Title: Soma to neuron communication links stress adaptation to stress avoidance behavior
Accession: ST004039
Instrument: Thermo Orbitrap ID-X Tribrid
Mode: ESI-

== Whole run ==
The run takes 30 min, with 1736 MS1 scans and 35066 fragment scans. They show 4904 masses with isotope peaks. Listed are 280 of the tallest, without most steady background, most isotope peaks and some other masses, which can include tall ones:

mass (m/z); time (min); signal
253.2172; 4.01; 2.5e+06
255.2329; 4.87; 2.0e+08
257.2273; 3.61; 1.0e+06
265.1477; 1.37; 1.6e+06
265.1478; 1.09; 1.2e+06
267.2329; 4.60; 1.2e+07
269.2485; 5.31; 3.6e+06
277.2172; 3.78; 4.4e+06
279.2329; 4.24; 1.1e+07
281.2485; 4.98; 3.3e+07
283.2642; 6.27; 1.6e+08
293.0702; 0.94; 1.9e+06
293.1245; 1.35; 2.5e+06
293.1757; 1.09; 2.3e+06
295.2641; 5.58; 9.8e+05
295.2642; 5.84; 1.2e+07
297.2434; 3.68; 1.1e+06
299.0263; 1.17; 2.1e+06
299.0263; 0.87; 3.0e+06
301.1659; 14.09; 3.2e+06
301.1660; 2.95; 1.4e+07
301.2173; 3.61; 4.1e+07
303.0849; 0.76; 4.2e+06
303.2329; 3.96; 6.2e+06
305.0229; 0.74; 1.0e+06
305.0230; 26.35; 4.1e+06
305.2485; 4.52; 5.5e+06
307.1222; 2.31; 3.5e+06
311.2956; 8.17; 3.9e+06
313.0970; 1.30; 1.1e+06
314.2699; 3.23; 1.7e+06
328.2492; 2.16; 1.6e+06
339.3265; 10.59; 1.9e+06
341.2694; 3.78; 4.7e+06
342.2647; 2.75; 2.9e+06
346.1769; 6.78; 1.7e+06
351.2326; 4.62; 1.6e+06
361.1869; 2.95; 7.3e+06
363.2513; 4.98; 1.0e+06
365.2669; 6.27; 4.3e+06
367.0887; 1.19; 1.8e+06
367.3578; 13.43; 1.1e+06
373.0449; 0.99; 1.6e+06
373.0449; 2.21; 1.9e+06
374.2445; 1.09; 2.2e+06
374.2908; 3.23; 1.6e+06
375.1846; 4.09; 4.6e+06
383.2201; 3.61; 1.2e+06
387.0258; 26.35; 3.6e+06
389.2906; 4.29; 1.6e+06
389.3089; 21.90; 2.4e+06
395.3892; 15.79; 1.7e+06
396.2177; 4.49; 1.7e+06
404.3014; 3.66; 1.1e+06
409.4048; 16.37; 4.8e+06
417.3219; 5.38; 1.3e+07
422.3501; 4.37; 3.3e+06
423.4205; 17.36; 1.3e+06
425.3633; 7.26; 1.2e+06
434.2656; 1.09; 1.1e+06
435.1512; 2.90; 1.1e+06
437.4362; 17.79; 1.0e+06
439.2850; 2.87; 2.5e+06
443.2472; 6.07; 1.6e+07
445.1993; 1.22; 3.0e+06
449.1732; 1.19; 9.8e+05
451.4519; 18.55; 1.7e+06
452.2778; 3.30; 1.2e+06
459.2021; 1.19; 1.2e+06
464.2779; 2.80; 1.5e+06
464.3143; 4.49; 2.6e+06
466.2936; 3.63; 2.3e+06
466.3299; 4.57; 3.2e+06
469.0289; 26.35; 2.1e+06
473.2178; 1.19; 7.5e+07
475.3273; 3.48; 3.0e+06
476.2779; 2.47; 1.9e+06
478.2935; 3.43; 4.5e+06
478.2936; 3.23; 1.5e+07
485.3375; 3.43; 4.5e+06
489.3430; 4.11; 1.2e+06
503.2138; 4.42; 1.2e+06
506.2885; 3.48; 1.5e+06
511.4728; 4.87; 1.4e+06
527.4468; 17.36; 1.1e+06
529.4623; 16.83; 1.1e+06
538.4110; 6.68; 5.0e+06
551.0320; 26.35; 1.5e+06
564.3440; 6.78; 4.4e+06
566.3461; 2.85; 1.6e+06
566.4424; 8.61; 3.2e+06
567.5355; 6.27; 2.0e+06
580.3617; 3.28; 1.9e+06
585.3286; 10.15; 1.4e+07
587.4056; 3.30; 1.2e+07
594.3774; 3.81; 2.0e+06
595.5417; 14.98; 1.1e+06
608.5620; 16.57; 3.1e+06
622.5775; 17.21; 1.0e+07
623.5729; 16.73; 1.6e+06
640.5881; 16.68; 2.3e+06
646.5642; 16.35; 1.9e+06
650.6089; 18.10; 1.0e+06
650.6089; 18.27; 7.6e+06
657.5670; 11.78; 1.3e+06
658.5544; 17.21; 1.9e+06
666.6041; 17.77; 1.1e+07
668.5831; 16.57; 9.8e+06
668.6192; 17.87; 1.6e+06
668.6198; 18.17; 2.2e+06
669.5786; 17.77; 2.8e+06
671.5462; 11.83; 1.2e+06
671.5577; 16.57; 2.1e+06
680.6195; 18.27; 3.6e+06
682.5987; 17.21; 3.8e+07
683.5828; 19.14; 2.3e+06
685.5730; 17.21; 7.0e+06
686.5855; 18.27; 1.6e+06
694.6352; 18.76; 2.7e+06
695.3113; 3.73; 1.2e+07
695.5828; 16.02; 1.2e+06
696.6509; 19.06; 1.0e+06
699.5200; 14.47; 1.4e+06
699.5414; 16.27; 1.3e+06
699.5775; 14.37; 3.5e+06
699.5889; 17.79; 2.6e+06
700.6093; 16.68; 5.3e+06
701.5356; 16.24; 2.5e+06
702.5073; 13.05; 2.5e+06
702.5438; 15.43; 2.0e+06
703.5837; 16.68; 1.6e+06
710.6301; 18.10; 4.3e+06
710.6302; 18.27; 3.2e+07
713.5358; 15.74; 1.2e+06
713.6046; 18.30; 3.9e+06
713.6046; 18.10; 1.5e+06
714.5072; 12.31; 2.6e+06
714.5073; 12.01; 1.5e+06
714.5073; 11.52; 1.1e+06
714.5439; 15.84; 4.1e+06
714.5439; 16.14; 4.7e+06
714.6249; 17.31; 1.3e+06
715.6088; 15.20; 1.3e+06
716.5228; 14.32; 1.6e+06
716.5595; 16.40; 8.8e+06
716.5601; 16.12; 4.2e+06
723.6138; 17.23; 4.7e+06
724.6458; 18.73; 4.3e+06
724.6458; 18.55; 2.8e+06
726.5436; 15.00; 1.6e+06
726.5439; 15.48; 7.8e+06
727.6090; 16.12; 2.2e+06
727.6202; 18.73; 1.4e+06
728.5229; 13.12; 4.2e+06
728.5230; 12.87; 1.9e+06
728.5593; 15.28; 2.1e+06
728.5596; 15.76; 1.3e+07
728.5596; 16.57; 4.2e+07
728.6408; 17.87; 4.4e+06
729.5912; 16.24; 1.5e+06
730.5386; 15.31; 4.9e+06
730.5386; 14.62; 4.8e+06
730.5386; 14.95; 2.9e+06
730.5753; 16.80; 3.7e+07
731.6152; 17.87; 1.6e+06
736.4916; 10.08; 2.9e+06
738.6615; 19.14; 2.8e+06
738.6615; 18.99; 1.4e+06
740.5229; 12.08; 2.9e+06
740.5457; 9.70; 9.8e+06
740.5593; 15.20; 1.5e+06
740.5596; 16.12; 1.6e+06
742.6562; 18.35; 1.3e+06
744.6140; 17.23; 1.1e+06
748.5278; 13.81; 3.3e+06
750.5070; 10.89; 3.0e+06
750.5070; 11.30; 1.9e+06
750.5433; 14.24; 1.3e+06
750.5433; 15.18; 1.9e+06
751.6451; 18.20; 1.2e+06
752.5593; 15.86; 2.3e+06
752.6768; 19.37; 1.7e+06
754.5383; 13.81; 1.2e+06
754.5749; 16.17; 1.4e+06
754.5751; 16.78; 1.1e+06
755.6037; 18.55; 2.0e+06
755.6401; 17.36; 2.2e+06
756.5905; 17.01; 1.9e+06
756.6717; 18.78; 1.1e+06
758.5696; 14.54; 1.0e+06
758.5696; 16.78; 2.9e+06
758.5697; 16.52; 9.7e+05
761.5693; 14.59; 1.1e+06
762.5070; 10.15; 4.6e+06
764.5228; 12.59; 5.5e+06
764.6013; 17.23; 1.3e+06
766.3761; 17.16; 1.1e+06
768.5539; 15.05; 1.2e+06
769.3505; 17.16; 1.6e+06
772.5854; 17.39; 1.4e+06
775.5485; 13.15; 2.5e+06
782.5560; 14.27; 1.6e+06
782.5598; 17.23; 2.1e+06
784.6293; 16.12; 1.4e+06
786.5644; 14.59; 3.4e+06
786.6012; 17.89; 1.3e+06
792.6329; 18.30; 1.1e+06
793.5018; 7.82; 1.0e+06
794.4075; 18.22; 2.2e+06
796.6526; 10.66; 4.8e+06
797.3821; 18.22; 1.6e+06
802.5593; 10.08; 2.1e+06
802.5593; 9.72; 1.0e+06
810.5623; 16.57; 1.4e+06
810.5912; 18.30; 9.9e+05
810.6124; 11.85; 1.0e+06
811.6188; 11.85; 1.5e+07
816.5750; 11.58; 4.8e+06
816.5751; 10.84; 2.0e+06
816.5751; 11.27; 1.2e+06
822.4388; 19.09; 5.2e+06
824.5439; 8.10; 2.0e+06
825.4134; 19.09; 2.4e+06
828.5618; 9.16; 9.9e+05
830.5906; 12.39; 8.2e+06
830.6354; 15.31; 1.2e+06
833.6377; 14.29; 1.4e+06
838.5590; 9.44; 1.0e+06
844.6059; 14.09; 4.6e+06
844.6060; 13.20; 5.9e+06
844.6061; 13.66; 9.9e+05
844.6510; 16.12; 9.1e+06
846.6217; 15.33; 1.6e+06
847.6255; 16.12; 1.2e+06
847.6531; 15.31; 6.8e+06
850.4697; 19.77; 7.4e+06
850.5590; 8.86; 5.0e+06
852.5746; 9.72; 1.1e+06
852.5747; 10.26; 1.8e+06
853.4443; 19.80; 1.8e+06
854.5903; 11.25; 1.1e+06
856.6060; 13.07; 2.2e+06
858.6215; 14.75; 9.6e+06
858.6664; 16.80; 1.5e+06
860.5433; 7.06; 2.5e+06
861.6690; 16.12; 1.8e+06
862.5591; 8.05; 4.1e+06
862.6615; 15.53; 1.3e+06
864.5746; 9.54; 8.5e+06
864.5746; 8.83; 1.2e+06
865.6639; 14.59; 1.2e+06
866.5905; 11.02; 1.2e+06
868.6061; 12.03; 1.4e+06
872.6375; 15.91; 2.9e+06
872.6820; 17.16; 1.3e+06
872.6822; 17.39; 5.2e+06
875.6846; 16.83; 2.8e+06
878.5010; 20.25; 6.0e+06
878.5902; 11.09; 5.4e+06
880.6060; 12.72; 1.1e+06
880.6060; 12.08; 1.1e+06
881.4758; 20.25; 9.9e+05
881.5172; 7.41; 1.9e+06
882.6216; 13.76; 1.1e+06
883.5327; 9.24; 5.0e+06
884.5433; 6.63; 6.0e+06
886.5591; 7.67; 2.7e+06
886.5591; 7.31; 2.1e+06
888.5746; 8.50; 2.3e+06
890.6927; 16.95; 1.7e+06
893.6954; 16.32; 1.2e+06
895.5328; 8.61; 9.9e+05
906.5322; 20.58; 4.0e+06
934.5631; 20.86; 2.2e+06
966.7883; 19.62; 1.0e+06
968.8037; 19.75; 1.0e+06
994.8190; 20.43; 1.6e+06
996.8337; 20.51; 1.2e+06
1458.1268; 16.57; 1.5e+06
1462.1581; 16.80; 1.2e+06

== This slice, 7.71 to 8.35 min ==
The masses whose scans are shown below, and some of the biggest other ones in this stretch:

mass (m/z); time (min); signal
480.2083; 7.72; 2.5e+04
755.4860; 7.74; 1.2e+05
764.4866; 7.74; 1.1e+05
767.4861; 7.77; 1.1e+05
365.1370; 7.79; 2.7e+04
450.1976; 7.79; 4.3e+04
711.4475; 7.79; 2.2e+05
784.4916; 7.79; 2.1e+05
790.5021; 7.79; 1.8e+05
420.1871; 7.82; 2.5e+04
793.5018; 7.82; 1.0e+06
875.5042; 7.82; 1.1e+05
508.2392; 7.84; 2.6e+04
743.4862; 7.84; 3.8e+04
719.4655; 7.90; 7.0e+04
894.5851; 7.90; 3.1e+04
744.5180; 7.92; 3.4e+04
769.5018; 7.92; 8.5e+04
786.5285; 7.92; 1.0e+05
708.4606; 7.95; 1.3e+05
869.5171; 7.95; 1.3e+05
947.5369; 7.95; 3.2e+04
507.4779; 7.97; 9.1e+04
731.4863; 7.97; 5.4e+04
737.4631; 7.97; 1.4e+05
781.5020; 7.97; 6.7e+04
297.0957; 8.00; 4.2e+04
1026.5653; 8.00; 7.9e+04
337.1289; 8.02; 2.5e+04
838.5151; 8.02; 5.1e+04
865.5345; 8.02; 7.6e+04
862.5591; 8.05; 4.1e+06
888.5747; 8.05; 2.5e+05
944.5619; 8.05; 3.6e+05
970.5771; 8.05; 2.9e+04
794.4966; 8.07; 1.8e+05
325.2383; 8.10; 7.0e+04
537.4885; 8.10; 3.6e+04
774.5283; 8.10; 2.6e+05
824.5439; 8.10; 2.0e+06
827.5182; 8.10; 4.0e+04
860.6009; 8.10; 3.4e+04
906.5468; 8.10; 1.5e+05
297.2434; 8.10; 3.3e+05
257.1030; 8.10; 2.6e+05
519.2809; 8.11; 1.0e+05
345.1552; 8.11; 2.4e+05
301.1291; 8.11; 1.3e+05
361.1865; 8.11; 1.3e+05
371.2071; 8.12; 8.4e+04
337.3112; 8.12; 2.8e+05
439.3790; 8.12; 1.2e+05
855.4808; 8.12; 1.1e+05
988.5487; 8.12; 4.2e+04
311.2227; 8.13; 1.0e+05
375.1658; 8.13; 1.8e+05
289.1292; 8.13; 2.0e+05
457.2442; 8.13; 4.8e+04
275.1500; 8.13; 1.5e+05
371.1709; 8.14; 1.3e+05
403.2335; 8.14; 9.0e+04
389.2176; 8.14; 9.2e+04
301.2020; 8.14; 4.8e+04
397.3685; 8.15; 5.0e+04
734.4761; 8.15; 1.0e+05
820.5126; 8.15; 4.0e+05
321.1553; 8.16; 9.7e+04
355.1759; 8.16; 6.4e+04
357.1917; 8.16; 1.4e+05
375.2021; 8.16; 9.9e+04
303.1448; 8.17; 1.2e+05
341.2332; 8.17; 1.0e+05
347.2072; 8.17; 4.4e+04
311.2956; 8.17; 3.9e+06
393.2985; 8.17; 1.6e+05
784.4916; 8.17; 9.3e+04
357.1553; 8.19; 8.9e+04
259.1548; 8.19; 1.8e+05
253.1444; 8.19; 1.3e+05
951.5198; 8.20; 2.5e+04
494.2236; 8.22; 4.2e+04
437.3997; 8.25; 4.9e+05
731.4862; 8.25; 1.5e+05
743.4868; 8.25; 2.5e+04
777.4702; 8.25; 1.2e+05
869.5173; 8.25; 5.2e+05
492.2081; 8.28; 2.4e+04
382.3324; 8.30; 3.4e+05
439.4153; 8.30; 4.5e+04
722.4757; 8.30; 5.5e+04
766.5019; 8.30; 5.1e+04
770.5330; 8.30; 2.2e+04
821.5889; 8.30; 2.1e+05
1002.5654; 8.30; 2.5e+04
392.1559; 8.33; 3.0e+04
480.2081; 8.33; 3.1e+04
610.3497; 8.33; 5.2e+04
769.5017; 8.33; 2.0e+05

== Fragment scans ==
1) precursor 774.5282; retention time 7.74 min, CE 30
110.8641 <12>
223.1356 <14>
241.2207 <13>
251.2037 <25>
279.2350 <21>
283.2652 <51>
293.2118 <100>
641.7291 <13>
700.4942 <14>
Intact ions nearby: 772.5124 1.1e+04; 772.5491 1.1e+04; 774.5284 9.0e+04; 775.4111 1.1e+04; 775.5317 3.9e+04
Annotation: Ion formula C41H77NO10P-; adduct and structure open. Likely class: Glycerophospholipids.
Peak formulas, by exact mass: 700.4942: C38H71NO8P-; 293.2118: C18H29O3-; 283.2652: C18H35O2-

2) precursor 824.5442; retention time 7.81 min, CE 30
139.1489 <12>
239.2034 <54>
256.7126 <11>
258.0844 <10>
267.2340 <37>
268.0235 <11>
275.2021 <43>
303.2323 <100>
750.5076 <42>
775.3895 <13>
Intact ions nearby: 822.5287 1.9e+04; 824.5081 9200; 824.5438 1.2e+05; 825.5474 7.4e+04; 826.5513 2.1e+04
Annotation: Fragments are those of a phosphatidylcholine. Mass fits PC 17:1_18:4, C43H76NO8P, as [M+CH3COO]-.
Peak formulas, by exact mass: 750.5076: C42H73NO8P-; 303.2323: C20H31O2-; 275.2021: C18H27O2-; 268.0235: C7H11NO8P-; 139.1489: C10H19-

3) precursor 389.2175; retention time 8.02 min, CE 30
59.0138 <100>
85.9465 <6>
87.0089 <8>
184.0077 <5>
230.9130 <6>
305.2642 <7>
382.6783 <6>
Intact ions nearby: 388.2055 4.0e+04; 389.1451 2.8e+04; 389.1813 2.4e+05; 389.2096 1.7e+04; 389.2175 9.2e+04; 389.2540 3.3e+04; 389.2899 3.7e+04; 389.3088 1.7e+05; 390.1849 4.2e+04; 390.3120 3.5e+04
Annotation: Ion formula C19H33O8-; adduct and structure open.
Peak formulas, by exact mass: 87.0089: C3H3O3-; 59.0138: C2H3O2-

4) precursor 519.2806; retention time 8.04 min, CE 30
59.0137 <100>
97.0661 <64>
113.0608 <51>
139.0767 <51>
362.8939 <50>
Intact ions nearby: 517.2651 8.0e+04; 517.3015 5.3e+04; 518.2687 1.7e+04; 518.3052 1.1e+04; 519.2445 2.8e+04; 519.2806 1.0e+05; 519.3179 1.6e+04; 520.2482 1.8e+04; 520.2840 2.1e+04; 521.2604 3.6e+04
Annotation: Best ion formula, uncertain: C25H43O11-.
Peak formulas, by exact mass: 139.0767: C8H11O2-; 113.0608: C6H9O2-; 97.0661: C6H9O-; 59.0137: C2H3O2-

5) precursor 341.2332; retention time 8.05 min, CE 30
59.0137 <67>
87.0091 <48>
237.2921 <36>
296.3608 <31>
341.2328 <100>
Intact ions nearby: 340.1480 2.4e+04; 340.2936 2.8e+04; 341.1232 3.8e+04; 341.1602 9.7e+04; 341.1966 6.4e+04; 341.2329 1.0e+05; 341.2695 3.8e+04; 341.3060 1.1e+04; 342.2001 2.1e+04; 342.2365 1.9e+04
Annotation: Ion formula C19H33O5-; adduct and structure open.
Peak formulas, by exact mass: 341.2328: precursor; 87.0091: C3H3O3-; 59.0137: C2H3O2-

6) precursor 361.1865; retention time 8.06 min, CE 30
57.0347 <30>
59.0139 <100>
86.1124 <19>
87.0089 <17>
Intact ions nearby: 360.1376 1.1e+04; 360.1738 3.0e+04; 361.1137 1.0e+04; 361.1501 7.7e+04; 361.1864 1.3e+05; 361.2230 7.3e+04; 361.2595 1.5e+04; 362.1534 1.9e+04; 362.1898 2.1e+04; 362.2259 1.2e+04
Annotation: Ion formula C17H29O8-; adduct and structure open.
Peak formulas, by exact mass: 87.0089: C3H3O3-; 59.0139: C2H3O2-; 57.0347: C3H5O-

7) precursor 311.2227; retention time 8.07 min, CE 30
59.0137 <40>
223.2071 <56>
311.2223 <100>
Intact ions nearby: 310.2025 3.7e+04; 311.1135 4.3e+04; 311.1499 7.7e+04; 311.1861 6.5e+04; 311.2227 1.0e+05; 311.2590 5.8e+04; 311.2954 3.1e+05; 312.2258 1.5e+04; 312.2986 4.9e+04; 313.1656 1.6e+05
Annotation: Best ion formula, uncertain: C18H31O4-. This scan alone may not settle the call. The spectrum may be mixed.
Peak formulas, by exact mass: 311.2223: precursor; 223.2071: C15H27O-; 59.0137: C2H3O2-

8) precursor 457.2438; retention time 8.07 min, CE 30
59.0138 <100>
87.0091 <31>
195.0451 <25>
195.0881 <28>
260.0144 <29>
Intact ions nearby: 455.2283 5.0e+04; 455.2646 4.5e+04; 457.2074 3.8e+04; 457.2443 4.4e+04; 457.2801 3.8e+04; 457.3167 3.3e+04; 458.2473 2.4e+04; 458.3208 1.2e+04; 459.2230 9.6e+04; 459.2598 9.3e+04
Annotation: Best ion formula, uncertain: C23H37O9-. The spectrum may be mixed.
Peak formulas, by exact mass: 195.0881: C7H15O6-; 195.0451: C13H7O2-; 87.0091: C3H3O3-; 59.0138: C2H3O2-

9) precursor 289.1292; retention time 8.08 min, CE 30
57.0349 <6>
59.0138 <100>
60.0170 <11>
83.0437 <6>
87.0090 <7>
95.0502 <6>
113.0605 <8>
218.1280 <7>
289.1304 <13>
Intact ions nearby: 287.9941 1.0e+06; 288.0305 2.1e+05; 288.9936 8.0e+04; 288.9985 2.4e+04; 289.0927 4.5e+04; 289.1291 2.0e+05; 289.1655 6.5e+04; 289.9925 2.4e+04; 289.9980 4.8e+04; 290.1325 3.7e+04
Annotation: Best ion formula, uncertain: C13H21O7-. The spectrum may be mixed.
Peak formulas, by exact mass: 289.1304: precursor; 113.0605: C6H9O2-; 95.0502: C6H7O-; 87.0090: C3H3O3-; 59.0138: C2H3O2-; 57.0349: C3H5O-

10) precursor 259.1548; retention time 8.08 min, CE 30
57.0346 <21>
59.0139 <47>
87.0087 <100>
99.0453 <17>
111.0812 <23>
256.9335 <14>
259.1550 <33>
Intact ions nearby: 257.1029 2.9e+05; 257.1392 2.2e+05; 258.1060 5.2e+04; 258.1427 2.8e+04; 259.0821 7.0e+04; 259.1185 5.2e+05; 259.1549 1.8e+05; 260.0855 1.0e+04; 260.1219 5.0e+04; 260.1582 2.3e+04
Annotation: Ion formula C13H23O5-; adduct and structure open.
Peak formulas, by exact mass: 259.1550: precursor; 111.0812: C7H11O-; 99.0453: C5H7O2-; 87.0087: C3H3O3-; 59.0139: C2H3O2-; 57.0346: C3H5O-

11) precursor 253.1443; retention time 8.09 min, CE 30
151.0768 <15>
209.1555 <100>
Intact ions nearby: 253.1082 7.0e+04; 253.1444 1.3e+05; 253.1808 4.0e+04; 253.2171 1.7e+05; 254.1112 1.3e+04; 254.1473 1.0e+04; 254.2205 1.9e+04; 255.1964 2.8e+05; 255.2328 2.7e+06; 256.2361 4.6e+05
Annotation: Ion formula C14H21O4-; adduct and structure open.
Peak formulas, by exact mass: 209.1555: C13H21O2-; 151.0768: C9H11O2-
Possible structures for C14H22O4 [M-H]- (probability): C=C1C(=O)OC(CCCCCCCC)C1C(=O)O, p=0.09; other, p=0.91

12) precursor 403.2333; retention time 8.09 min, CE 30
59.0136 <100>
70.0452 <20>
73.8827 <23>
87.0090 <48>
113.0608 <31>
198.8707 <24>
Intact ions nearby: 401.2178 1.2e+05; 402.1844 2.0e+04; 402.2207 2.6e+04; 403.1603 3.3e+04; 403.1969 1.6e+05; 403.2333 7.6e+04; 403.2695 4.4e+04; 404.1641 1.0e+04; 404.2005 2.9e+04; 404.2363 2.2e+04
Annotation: Ion formula C20H35O8-; adduct and structure open.
Peak formulas, by exact mass: 113.0608: C6H9O2-; 87.0090: C3H3O3-; 59.0136: C2H3O2-

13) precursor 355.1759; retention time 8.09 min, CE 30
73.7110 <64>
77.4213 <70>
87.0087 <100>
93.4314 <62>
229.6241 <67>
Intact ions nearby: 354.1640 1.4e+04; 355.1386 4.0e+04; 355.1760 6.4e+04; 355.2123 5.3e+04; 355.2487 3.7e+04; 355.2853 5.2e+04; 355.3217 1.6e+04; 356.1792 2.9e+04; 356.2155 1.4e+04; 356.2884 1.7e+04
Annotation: Ion formula C18H27O7-; adduct and structure open. Another ion of the same compound would help confirm this. The spectrum may be mixed.

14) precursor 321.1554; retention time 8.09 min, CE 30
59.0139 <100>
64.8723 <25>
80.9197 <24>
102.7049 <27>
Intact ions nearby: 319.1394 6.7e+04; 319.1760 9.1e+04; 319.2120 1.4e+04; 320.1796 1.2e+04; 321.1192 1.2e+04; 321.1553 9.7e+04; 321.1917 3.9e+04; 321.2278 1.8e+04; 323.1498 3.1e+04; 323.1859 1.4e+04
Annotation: Ion formula C14H25O8-; adduct and structure open. This scan alone may not settle the call.
Peak formulas, by exact mass: 59.0139: C2H3O2-

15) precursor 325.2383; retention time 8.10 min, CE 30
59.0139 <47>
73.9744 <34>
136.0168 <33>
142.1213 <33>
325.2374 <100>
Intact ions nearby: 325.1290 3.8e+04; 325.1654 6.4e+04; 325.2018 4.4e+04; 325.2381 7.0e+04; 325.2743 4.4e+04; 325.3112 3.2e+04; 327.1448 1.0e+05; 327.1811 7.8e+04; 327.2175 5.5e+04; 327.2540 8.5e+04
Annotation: Best ion formula, uncertain: C19H33O4-. The spectrum may be mixed.

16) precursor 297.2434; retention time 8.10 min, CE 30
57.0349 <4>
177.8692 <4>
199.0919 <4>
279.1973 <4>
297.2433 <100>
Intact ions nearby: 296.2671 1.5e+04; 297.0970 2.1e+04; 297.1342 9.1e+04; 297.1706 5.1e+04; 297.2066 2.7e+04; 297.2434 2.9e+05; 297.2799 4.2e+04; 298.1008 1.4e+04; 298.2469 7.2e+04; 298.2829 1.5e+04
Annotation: Ion formula C18H33O3-; adduct and structure open.

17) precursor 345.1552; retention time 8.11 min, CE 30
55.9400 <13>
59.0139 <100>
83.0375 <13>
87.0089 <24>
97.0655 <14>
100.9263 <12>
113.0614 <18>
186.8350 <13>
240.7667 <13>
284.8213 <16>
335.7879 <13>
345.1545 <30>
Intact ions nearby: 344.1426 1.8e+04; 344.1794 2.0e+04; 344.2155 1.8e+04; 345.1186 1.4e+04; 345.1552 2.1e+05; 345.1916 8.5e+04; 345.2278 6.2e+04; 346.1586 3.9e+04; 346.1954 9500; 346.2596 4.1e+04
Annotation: Best ion formula, uncertain: C16H25O8-.
Peak formulas, by exact mass: 345.1545: precursor; 113.0614: C6H9O2-; 97.0655: C6H9O-; 87.0089: C3H3O3-; 59.0139: C2H3O2-

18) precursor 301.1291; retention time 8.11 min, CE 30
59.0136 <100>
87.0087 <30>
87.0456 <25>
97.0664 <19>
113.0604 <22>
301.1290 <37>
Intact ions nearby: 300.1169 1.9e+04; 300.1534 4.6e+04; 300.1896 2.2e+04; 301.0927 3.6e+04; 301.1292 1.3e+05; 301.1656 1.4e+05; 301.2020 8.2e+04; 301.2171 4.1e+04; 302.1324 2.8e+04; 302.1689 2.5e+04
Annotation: Best ion formula, uncertain: C14H21O7-. The spectrum may be mixed.
Peak formulas, by exact mass: 301.1290: precursor; 113.0604: C6H9O2-; 97.0664: C6H9O-; 87.0456: C4H7O2-; 87.0087: C3H3O3-; 59.0136: C2H3O2-

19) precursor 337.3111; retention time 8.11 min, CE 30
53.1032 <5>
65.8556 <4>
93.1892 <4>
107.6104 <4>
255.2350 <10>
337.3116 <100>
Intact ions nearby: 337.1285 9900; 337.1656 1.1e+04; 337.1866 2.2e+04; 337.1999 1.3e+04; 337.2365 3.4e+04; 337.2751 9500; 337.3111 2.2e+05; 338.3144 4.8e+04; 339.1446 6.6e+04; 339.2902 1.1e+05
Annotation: Ion formula C22H41O2-; adduct and structure open. This scan alone may not settle the call.

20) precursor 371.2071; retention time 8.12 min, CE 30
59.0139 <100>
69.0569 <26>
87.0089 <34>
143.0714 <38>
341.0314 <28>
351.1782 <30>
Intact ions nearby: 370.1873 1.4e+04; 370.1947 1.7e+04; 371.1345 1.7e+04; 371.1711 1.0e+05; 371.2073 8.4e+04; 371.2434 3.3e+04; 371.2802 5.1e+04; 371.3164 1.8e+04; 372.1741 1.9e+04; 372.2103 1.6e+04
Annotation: Ion formula C19H31O7-; adduct and structure open.
Peak formulas, by exact mass: 143.0714: C7H11O3-; 87.0089: C3H3O3-; 59.0139: C2H3O2-

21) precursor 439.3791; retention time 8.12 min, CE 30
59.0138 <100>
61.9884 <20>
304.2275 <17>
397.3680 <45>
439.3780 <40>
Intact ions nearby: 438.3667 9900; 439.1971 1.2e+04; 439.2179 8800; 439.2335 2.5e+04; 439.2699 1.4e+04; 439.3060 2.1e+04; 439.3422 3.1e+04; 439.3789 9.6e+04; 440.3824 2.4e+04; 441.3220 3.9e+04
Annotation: Ion formula C27H51O4-; adduct and structure open.
Peak formulas, by exact mass: 439.3780: precursor; 397.3680: C25H49O3-; 59.0138: C2H3O2-

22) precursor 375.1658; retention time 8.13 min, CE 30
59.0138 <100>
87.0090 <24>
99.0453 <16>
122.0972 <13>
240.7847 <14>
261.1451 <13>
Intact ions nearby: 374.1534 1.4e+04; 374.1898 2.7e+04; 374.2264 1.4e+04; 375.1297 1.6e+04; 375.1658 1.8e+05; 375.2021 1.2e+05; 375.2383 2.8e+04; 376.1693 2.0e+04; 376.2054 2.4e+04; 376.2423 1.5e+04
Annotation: Best ion formula, uncertain: C17H27O9-.
Peak formulas, by exact mass: 99.0453: C5H7O2-; 87.0090: C3H3O3-; 59.0138: C2H3O2-

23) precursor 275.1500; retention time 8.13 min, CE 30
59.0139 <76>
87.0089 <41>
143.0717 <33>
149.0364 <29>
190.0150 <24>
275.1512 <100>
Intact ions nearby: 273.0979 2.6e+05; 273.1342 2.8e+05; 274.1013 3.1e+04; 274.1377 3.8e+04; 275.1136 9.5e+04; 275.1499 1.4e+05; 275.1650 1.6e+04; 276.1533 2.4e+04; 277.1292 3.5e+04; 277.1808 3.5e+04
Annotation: Ion formula C13H23O6-; adduct and structure open.
Peak formulas, by exact mass: 275.1512: precursor; 143.0717: C7H11O3-; 87.0089: C3H3O3-; 59.0139: C2H3O2-

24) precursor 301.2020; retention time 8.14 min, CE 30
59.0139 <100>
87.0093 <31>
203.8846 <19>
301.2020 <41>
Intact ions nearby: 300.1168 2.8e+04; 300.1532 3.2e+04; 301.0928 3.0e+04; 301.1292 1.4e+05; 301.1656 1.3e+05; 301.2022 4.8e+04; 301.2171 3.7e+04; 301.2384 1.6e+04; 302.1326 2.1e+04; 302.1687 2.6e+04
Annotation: Ion formula C16H29O5-; adduct and structure open.
Peak formulas, by exact mass: 301.2020: precursor; 87.0093: C3H3O3-; 59.0139: C2H3O2-

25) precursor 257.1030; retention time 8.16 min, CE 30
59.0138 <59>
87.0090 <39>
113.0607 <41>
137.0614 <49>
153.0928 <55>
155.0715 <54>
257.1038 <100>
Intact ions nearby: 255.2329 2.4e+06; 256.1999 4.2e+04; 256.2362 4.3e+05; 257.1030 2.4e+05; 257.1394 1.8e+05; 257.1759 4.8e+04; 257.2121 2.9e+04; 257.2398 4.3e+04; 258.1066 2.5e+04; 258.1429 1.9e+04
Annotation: Ion formula C12H17O6-; adduct and structure open.
Peak formulas, by exact mass: 257.1038: precursor; 155.0715: C8H11O3-; 153.0928: C9H13O2-; 137.0614: C8H9O2-; 113.0607: C6H9O2-; 87.0090: C3H3O3-; 59.0138: C2H3O2-

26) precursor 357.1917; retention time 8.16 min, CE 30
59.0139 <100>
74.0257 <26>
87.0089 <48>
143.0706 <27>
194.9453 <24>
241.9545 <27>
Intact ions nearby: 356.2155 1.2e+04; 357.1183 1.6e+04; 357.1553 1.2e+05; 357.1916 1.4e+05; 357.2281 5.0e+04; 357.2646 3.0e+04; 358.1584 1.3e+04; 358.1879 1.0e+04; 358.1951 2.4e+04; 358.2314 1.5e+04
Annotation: Ion formula C18H29O7-; adduct and structure open.
Peak formulas, by exact mass: 143.0706: C7H11O3-; 87.0089: C3H3O3-; 59.0139: C2H3O2-

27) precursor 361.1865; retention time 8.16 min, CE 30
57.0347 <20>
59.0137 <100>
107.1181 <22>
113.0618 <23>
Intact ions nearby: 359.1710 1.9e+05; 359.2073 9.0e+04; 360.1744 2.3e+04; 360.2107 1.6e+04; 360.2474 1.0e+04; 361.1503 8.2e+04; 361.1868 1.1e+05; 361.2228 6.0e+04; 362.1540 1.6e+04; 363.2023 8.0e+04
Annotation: Ion formula C17H29O8-; adduct and structure open.
Peak formulas, by exact mass: 113.0618: C6H9O2-; 59.0137: C2H3O2-; 57.0347: C3H5O-

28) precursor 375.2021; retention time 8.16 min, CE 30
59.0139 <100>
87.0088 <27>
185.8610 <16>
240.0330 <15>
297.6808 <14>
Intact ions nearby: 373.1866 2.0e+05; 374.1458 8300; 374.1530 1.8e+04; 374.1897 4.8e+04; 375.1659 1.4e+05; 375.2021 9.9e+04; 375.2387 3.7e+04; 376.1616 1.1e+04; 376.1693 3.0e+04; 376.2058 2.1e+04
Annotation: Ion formula C18H31O8-; adduct and structure open.
Peak formulas, by exact mass: 87.0088: C3H3O3-; 59.0139: C2H3O2-

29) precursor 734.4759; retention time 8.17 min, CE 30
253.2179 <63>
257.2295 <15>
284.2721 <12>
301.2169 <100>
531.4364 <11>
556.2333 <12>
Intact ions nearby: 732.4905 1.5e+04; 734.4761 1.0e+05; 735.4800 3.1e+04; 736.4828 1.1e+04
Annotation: Likely formula C41H70NO8P ([M-H]-, ion C41H69NO8P-). Likely class: Glycerophospholipids.
Peak formulas, by exact mass: 301.2169: C20H29O2-; 253.2179: C16H29O2-

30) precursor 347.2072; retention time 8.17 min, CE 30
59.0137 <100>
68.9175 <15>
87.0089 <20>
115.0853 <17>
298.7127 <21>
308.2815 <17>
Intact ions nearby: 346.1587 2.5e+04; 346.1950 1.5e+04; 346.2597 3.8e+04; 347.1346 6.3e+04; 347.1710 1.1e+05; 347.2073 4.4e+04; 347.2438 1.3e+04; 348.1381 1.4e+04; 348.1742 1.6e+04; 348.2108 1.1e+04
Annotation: Best ion formula, uncertain: C17H31O7-. The spectrum may be mixed.
Peak formulas, by exact mass: 87.0089: C3H3O3-; 59.0137: C2H3O2-

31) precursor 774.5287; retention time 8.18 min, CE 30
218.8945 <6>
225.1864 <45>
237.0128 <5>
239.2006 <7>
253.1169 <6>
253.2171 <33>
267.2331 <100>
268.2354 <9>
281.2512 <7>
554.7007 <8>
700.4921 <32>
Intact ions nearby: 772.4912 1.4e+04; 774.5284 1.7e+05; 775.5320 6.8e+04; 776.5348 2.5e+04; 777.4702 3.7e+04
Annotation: phosphatidylcholine; PC 14:1_17:1; C39H74NO8P; [M+CH3COO]-.
Peak formulas, by exact mass: 700.4921: C38H71NO8P-; 267.2331: C17H31O2-; 253.2171: C16H29O2-; 225.1864: C14H25O2-

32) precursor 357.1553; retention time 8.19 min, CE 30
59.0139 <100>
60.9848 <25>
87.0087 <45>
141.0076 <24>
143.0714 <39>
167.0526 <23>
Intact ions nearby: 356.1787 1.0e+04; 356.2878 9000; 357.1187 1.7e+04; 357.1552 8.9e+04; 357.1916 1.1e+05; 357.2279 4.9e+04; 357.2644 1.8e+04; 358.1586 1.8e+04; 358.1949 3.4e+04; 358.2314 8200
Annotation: Ion formula C17H25O8-; adduct and structure open.
Peak formulas, by exact mass: 143.0714: C7H11O3-; 87.0087: C3H3O3-; 59.0139: C2H3O2-

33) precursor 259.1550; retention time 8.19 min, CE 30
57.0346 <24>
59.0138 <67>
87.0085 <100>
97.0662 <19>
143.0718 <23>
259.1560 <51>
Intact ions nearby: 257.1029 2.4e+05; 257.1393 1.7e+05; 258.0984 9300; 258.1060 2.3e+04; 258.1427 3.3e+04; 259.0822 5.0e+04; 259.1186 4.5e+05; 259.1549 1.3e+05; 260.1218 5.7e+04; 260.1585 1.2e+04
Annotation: Ion formula C13H23O5-; adduct and structure open.
Peak formulas, by exact mass: 259.1560: precursor; 143.0718: C7H11O3-; 97.0662: C6H9O-; 87.0085: C3H3O3-; 59.0138: C2H3O2-; 57.0346: C3H5O-

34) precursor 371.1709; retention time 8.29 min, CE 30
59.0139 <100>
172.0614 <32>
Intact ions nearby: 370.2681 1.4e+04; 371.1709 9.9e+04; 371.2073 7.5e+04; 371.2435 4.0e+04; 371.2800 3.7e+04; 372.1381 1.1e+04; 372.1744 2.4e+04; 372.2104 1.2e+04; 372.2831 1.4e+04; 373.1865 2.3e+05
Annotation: Ion formula C18H27O8-; adduct and structure open. This scan alone may not settle the call. The spectrum may be mixed.
Peak formulas, by exact mass: 59.0139: C2H3O2-

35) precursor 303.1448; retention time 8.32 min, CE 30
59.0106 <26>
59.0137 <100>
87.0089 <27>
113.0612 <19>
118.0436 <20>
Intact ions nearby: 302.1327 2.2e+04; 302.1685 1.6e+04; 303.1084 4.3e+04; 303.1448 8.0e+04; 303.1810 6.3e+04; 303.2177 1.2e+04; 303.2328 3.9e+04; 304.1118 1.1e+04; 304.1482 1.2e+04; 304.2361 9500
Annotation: Best ion formula, uncertain: C14H23O7-. The spectrum may be mixed.
Peak formulas, by exact mass: 113.0612: C6H9O2-; 87.0089: C3H3O3-; 59.0137: C2H3O2-

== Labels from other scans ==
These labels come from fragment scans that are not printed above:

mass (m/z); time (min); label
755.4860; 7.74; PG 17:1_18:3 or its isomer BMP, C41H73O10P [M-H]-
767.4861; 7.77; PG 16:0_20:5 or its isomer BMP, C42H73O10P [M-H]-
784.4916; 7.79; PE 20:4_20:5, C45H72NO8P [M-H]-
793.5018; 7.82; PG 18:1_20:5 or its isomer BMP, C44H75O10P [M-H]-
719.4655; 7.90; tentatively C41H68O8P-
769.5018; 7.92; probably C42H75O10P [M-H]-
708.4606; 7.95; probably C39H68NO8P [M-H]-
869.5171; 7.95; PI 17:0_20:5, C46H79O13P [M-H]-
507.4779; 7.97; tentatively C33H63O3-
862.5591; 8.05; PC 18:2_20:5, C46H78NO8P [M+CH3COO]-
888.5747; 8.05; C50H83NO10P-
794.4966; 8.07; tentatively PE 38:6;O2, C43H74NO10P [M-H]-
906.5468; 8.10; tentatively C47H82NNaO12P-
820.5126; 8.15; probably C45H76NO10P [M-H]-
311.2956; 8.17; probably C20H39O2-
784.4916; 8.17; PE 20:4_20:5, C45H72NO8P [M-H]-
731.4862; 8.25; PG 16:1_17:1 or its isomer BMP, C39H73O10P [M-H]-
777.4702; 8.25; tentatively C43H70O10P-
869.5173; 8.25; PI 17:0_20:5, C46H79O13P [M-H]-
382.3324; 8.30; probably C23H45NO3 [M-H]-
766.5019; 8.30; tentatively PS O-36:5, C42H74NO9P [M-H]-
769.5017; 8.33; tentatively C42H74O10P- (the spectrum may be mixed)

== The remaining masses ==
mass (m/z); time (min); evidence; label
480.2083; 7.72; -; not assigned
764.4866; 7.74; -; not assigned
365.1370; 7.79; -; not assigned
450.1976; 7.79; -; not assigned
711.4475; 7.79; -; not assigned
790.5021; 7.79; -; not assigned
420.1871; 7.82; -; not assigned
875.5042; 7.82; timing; probably [M-H+CH3COONa]- of the molecule that gives 793.5018 (PG 18:1_20:5 or its isomer BMP)
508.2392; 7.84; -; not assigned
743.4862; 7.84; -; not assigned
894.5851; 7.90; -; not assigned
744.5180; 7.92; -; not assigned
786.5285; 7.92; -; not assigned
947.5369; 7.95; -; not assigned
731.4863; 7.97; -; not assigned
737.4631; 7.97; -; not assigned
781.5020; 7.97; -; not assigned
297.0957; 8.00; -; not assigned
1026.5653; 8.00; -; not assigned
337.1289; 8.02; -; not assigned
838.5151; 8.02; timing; probably [M+Cl]- of the molecule that gives 862.5591 (PC 18:2_20:5)
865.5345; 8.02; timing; probably [M+NO3]- of the molecule that gives 862.5591 (PC 18:2_20:5)
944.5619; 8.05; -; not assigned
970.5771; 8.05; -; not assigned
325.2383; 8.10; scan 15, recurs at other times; tentatively C19H33O4- (the spectrum may be mixed) (perhaps background, or a peak's tail)
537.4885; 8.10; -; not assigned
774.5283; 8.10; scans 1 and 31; PC 14:1_17:1, C39H74NO8P [M+CH3COO]-
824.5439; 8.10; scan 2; PC 17:1_18:4, C43H76NO8P [M+CH3COO]-
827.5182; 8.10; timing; probably [M+NO3]- of the molecule that gives 824.5439 (PC 17:1_18:4)
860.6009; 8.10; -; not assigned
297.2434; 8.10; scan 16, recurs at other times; probably C18H33O3- (perhaps background, or a peak's tail)
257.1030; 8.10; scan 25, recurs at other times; C12H17O6- (perhaps background, or a peak's tail)
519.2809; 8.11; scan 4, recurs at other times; tentatively C25H43O11- (perhaps background, or a peak's tail)
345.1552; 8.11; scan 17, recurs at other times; tentatively C16H25O8- (perhaps background, or a peak's tail)
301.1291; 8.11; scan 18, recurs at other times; tentatively C14H21O7- (the spectrum may be mixed) (perhaps background, or a peak's tail)
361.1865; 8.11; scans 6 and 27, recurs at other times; C17H29O8- (perhaps background, or a peak's tail)
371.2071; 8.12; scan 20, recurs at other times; C19H31O7- (perhaps background, or a peak's tail)
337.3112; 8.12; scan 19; probably C22H41O2-
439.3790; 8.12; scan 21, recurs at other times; C27H51O4- (perhaps background, or a peak's tail)
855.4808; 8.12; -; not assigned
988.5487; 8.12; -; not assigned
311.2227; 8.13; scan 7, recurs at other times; tentatively C18H31O4- (the spectrum may be mixed) (perhaps background, or a peak's tail)
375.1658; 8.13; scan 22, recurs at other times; tentatively C17H27O9- (perhaps background, or a peak's tail)
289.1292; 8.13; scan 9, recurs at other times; tentatively C13H21O7- (the spectrum may be mixed) (perhaps background, or a peak's tail)
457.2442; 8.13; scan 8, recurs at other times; tentatively C23H37O9- (the spectrum may be mixed) (perhaps background, or a peak's tail)
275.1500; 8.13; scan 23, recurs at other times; C13H23O6- (perhaps background, or a peak's tail)
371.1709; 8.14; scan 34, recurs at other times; probably C18H27O8- (the spectrum may be mixed) (perhaps background, or a peak's tail)
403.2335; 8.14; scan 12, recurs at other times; C20H35O8- (perhaps background, or a peak's tail)
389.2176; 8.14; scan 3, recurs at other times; C19H33O8- (perhaps background, or a peak's tail)
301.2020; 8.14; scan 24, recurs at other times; C16H29O5- (perhaps background, or a peak's tail)
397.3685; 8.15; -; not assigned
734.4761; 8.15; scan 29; probably C41H70NO8P [M-H]-
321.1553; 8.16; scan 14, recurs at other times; probably C14H25O8- (perhaps background, or a peak's tail)
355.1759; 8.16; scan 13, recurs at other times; probably C18H27O7- (the spectrum may be mixed) (perhaps background, or a peak's tail)
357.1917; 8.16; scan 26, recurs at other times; C18H29O7- (perhaps background, or a peak's tail)
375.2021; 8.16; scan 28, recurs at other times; C18H31O8- (perhaps background, or a peak's tail)
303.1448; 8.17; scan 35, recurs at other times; tentatively C14H23O7- (the spectrum may be mixed) (perhaps background, or a peak's tail)
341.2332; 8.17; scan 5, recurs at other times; C19H33O5- (perhaps background, or a peak's tail)
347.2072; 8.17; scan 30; tentatively C17H31O7- (the spectrum may be mixed)
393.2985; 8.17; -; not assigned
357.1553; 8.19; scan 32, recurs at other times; C17H25O8- (perhaps background, or a peak's tail)
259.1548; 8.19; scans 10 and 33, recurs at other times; C13H23O5- (perhaps background, or a peak's tail)
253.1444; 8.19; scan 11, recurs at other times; C14H21O4- (perhaps background, or a peak's tail)
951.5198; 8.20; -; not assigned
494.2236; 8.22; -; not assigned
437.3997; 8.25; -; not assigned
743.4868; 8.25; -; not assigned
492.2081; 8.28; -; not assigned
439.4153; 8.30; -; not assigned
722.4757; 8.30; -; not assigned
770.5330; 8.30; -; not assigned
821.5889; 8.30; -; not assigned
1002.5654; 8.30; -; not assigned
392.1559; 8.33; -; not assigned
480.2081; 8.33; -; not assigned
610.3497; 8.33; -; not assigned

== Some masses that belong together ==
- At 7.82 min, 2 masses probably come from one molecule, PG 18:1_20:5 or its isomer BMP (C44H75O10P): 793.5018 [M-H]- and 875.5042 [M-H+CH3COONa]-.
- At 8.05 min, 3 masses probably come from one molecule, PC 18:2_20:5 (C46H78NO8P): 862.5591 [M+CH3COO]-, 838.5151 [M+Cl]- and 865.5345 [M+NO3]-.
- At 8.10 min, 2 masses probably come from one molecule, PC 17:1_18:4 (C43H76NO8P): 824.5439 [M+CH3COO]- and 827.5182 [M+NO3]-.